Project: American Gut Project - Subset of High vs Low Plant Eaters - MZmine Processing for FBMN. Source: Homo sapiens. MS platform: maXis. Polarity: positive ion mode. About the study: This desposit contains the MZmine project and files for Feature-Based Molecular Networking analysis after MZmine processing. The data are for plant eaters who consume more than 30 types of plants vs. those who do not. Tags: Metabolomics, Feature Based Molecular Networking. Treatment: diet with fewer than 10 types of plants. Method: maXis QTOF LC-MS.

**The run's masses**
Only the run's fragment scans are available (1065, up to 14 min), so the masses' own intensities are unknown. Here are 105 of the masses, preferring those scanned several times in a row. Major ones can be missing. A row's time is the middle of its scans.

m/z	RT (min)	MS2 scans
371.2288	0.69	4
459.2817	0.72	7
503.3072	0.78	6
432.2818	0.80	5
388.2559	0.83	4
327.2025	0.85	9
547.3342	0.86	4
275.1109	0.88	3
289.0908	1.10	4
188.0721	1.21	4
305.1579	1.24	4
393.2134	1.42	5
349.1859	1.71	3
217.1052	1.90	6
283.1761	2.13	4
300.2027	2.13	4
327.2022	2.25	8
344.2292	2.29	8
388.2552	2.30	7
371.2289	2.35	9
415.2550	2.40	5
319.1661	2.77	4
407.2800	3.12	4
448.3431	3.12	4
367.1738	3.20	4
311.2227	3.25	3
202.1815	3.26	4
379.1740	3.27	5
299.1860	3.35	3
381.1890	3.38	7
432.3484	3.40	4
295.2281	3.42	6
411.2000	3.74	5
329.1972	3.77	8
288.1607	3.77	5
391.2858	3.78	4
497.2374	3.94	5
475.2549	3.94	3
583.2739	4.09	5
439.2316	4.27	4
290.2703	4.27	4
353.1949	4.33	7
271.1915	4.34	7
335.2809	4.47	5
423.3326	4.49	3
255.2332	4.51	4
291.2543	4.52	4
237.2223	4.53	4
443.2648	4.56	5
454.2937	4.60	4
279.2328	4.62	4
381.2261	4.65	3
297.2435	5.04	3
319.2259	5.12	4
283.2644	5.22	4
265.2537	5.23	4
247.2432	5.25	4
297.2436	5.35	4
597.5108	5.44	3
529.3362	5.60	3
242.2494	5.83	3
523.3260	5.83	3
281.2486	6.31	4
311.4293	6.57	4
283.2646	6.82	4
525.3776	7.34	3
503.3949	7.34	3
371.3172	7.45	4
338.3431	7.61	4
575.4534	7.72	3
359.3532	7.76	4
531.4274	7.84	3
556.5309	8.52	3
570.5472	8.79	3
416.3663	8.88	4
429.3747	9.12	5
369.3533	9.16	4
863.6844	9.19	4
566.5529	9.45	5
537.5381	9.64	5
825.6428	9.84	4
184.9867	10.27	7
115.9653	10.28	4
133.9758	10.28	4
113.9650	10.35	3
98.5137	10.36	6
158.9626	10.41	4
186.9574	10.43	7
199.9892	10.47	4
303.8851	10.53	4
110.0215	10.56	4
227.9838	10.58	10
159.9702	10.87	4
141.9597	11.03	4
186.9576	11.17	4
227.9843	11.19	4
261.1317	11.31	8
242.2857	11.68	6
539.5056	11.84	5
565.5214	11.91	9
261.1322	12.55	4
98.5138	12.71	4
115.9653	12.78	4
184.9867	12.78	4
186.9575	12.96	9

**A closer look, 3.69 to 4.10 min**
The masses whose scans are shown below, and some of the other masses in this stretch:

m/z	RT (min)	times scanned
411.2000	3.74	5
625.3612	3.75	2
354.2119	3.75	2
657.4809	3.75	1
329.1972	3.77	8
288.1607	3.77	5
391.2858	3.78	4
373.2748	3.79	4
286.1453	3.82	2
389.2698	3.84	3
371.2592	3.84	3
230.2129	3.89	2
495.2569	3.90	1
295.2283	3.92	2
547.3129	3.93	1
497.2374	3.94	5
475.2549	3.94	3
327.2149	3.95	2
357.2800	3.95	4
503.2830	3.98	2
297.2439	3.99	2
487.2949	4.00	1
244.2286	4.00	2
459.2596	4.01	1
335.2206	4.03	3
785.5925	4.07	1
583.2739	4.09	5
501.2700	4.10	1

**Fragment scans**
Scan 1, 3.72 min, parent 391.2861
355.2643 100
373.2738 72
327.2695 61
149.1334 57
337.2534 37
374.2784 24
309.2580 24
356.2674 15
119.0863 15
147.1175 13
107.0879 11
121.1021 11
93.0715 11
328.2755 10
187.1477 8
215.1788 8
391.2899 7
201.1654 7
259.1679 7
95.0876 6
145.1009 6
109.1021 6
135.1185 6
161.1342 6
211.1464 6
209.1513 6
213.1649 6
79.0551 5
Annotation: Composition C24H39O4+; not identified further. A better scan would help confirm this.

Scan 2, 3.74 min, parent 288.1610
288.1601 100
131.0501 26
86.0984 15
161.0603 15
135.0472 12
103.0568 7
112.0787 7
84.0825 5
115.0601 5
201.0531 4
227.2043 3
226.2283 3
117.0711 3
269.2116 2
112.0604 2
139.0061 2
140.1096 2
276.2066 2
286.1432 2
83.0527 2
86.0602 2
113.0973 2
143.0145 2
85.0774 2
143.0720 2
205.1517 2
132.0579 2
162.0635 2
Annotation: Composition C17H22NO3+; not identified further. A better scan would help confirm this.

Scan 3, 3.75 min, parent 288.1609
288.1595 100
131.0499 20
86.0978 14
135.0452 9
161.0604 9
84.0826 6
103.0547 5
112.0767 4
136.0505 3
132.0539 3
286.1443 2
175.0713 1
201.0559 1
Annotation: Fragments with one fitting formula: 112.0767 C6H10NO+, 103.0547 C8H7+.

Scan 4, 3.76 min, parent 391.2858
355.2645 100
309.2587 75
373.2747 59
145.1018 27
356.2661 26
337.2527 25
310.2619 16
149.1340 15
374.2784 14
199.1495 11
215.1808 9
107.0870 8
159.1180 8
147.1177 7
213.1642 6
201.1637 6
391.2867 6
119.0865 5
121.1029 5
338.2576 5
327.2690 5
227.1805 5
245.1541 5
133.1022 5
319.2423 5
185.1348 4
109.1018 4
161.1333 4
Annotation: Tentatively 12-Ketolithocholic acid, CC(CCC(=O)O)C1CCC2C3CCC4CC(O)CCC4(C)C3CC(=O)C12C (C24H38O4, [M+H]+).

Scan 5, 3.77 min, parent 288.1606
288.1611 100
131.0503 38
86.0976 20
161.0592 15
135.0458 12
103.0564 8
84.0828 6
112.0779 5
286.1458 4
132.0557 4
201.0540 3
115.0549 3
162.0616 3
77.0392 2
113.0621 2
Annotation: Likely formula C17H21NO3 ([M+H]+, ion C17H22NO3+). A better scan would help confirm this. Confidence 0.87.
Structure candidates for C17H21NO3 [M+H]+, most likely first:
- 5-(1,3-benzodioxol-5-yl)-1-piperidin-1-ylpent-4-en-1-one, O=C(CCC=Cc1ccc2c(c1)OCO2)N1CCCCC1 (in silico) (0.12)
- something else (0.88)
Annotated peaks:
- 77.0392 = C6H5+
- 86.0976 = C5H12N+
- 115.0549 = C9H7+
- 131.0503 = C9H7O+
- 135.0458 = C8H7O2+
- 288.1611 = C17H22NO3+ precursor

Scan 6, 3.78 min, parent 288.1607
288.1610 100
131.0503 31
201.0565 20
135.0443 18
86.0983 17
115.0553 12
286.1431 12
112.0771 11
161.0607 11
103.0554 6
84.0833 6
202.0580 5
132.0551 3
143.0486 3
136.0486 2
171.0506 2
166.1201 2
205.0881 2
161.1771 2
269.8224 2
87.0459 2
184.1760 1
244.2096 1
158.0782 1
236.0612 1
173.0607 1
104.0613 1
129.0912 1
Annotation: Likely formula C17H21NO3 ([M+H]+, ion C17H22NO3+). A better scan would help confirm this. Confidence 0.87.
Structure candidates for C17H21NO3 [M+H]+, most likely first:
- 5-(1,3-benzodioxol-5-yl)-1-piperidin-1-ylpent-4-en-1-one, O=C(CCC=Cc1ccc2c(c1)OCO2)N1CCCCC1 (in silico) (0.12)
- something else (0.88)
Annotated peaks:
- 103.0554 = C8H7+
- 112.0771 = C6H10NO+
- 115.0553 = C9H7+
- 129.0912 = C7H13O2+
- 131.0503 = C9H7O+
- 135.0443 = C8H7O2+
- 161.0607 = C10H9O2+
- 173.0607 = C11H9O2+
- 201.0565 = C12H9O3+ (loss of C5H13N)
- 205.0881 = C12H13O3+ (loss of C5H9N)
- 288.1610 = C17H22NO3+ precursor

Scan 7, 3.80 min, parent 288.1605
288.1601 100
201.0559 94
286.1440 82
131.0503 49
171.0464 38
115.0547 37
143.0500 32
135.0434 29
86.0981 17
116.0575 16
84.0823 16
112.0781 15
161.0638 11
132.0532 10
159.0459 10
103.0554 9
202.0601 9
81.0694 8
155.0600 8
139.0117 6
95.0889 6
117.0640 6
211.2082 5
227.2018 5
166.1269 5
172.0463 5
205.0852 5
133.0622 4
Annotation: Likely formula C17H21NO3 ([M+H]+, ion C17H22NO3+). Confidence 0.92. Likely class: Benzodioxoles. A better scan would help confirm this.
Structure candidates for C17H21NO3 [M+H]+, most likely first:
- 5-(1,3-benzodioxol-5-yl)-1-piperidin-1-ylpent-4-en-1-one, O=C(CCC=Cc1ccc2c(c1)OCO2)N1CCCCC1 (in silico) (0.14)
- something else (0.86)
Annotated peaks:
- 84.0823 = C5H10N+
- 103.0554 = C8H7+
- 115.0547 = C9H7+
- 131.0503 = C9H7O+
- 143.0500 = C10H7O+
- 159.0459 = C10H7O2+
- 171.0464 = C11H7O2+
- 201.0559 = C12H9O3+ (loss of C5H13N)
- 288.1601 = C17H22NO3+ precursor

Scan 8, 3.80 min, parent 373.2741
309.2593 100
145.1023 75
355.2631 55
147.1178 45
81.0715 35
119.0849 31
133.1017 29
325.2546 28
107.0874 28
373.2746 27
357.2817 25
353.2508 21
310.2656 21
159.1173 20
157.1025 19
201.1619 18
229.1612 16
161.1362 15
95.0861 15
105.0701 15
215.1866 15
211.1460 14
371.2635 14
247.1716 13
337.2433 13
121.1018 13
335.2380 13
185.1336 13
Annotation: Appears at about the same time as scan 4, and the two masses fit one molecule, C24H38O4, as [M+H]+ there and [M+H-H2O]+ here. That would make the ion C24H37O3+.
Annotated peaks:
- 95.0861 = C7H11+
- 105.0701 = C8H9+
- 121.1018 = C9H13+
- 133.1017 = C10H13+
- 145.1023 = C11H13+
- 147.1178 = C11H15+
- 157.1025 = C12H13+
- 159.1173 = C12H15+
- 185.1336 = C14H17+
- 229.1612 = C16H21O+
- 247.1716 = C16H23O2+
- 309.2593 = C23H33+ (loss of CH2O2 + H2O)
- 325.2546 = C23H33O+ (loss of CH4O2)
- 373.2746 = C24H37O3+ precursor

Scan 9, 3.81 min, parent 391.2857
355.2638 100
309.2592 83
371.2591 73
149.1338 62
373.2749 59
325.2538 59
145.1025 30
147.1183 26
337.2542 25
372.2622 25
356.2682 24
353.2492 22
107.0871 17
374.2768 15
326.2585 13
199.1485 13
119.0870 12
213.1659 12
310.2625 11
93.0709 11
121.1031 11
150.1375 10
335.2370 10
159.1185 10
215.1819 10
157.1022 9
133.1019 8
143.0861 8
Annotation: Composition C24H39O4+; not identified further.

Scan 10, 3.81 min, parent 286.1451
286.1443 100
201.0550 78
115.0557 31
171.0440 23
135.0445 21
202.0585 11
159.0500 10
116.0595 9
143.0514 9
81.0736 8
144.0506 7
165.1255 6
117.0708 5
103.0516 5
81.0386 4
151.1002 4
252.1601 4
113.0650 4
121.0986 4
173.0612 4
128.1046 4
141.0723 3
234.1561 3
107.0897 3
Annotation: Fragments with one fitting formula: 117.0708 C9H9+, 115.0557 C9H7+.

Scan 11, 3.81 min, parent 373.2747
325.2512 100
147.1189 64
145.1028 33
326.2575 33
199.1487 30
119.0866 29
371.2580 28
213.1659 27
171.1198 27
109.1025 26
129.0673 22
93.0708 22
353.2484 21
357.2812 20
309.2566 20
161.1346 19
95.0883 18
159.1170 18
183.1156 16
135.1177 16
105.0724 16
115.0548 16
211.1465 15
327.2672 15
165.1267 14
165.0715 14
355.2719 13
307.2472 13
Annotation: Comes out with scan 4, and the two masses fit one molecule, C24H38O4, as [M+H]+ there and [M+H-H2O]+ here. The ion is then C24H37O3+.

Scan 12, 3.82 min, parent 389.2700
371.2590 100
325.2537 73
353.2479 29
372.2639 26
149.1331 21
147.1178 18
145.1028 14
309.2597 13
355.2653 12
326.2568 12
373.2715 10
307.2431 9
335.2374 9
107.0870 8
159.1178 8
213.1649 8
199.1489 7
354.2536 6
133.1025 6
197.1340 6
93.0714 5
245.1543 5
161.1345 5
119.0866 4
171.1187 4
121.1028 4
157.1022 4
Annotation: Composition C24H37O4+; not identified further.

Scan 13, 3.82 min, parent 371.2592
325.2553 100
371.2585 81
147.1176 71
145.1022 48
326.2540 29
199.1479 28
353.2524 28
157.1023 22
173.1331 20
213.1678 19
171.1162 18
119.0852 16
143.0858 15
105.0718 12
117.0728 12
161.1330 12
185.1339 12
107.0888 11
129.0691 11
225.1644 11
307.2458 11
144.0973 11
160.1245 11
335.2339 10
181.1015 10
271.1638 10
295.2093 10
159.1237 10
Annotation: Precursor loses CH2O2 to 325.2553. Tentative formulas, best first: C24H35O3+, score 0.85. Under C24H35O3+: fragments: 325.2553 C23H33O+, 185.1339 C14H17+, 173.1331 C13H17+, 161.1330 C12H17+, 157.1023 C12H13+, 147.1176 C11H15+, 145.1022 C11H13+, 143.0858 C11H11+. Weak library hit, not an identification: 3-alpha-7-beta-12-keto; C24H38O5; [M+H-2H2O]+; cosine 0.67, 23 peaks.

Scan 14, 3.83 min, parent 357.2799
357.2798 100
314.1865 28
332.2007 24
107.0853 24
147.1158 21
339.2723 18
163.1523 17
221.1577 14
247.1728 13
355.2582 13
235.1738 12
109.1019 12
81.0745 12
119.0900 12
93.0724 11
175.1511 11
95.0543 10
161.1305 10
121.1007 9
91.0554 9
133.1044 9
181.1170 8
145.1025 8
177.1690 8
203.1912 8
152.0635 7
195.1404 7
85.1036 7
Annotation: Tentative composition C24H37O2+.

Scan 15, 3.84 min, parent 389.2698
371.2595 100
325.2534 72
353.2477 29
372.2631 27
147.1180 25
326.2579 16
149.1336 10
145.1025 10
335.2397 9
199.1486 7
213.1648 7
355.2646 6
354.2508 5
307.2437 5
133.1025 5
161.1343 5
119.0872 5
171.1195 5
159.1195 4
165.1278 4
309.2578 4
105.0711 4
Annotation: Composition C24H37O4+; not identified further.

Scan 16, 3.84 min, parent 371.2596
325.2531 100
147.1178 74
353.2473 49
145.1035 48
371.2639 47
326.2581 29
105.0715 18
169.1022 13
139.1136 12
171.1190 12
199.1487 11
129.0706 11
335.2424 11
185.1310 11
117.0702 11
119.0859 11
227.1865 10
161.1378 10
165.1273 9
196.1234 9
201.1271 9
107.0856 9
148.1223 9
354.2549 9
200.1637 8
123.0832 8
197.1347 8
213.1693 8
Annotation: Composition C24H35O3+; not identified further. A better scan would help confirm this.

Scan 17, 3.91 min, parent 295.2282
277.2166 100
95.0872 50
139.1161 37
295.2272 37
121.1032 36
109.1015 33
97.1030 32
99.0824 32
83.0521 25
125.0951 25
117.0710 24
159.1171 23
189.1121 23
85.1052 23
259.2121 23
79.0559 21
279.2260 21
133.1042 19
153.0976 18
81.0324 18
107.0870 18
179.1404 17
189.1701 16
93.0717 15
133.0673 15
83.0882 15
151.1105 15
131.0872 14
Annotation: Composition C18H31O3+; not identified further.

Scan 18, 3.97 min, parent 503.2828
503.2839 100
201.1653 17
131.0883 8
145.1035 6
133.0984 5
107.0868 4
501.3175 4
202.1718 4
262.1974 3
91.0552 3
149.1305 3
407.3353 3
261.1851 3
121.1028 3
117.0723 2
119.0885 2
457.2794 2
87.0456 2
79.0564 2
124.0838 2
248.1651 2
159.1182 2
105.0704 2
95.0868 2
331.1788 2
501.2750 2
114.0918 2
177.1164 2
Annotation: Precursor loses CH2O2 to 457.2794. Fragments with one fitting formula: 159.1182 C12H15+, 133.0984 C5H13N2O2+, 121.1028 C9H13+, 107.0868 C8H11+, 105.0704 C8H9+, 95.0868 C7H11+, 91.0552 C7H7+.

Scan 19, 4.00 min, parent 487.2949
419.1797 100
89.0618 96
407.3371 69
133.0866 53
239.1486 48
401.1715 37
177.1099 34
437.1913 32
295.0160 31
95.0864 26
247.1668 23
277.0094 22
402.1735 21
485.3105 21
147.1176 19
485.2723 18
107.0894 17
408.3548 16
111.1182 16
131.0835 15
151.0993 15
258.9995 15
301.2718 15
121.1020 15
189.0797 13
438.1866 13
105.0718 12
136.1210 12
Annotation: Fragments with one fitting formula: 151.0993 C7H11N4+, 147.1176 C11H15+, 133.0866 C6H13O3+, 121.1020 C9H13+, 111.1182 C8H15+, 95.0864 C7H11+.

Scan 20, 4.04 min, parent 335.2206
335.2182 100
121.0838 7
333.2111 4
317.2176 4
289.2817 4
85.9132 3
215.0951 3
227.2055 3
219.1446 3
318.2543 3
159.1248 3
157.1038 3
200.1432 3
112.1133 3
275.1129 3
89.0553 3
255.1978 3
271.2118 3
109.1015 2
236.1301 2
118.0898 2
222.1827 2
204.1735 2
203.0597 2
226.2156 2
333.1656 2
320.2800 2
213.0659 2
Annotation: Fragments with one fitting formula: 159.1248 C6H15N4O+, 112.1133 C7H14N+, 109.1015 C8H13+.

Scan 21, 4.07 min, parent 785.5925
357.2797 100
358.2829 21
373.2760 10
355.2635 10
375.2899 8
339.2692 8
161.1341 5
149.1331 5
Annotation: Fragments with one fitting formula: 161.1341 C12H17+, 149.1331 C11H17+.

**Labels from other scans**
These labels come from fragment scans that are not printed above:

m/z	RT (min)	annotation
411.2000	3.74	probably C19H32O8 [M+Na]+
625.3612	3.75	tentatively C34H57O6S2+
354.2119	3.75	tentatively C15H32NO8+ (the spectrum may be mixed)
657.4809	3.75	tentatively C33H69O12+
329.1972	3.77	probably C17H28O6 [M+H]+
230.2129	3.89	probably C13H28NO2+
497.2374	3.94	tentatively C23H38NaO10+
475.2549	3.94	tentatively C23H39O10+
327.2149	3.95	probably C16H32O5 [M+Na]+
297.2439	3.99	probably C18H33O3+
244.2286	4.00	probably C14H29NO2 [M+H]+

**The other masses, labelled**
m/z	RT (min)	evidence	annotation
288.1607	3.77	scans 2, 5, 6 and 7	probably C17H21NO3 [M+H]+
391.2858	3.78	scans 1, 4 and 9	tentatively 12-Ketolithocholic acid, C24H38O4 [M+H]+
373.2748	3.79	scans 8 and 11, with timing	probably [M+H-H2O]+ of the molecule that gives 391.2858 (tentatively 12-Ketolithocholic acid)
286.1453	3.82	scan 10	unlabelled
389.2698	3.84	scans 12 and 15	probably C24H37O4+
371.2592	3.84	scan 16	probably C24H35O3+
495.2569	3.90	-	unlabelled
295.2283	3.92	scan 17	probably C18H31O3+
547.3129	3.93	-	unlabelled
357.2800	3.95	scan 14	tentatively C24H37O2+
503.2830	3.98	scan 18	unlabelled
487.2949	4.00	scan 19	unlabelled
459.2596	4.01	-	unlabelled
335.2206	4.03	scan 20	unlabelled
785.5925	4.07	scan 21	unlabelled
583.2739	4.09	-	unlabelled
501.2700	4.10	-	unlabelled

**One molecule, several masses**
- At 3.78 min, 2 masses probably come from one molecule, tentatively 12-Ketolithocholic acid (C24H38O4): 391.2858 [M+H]+ and 373.2748 [M+H-H2O]+.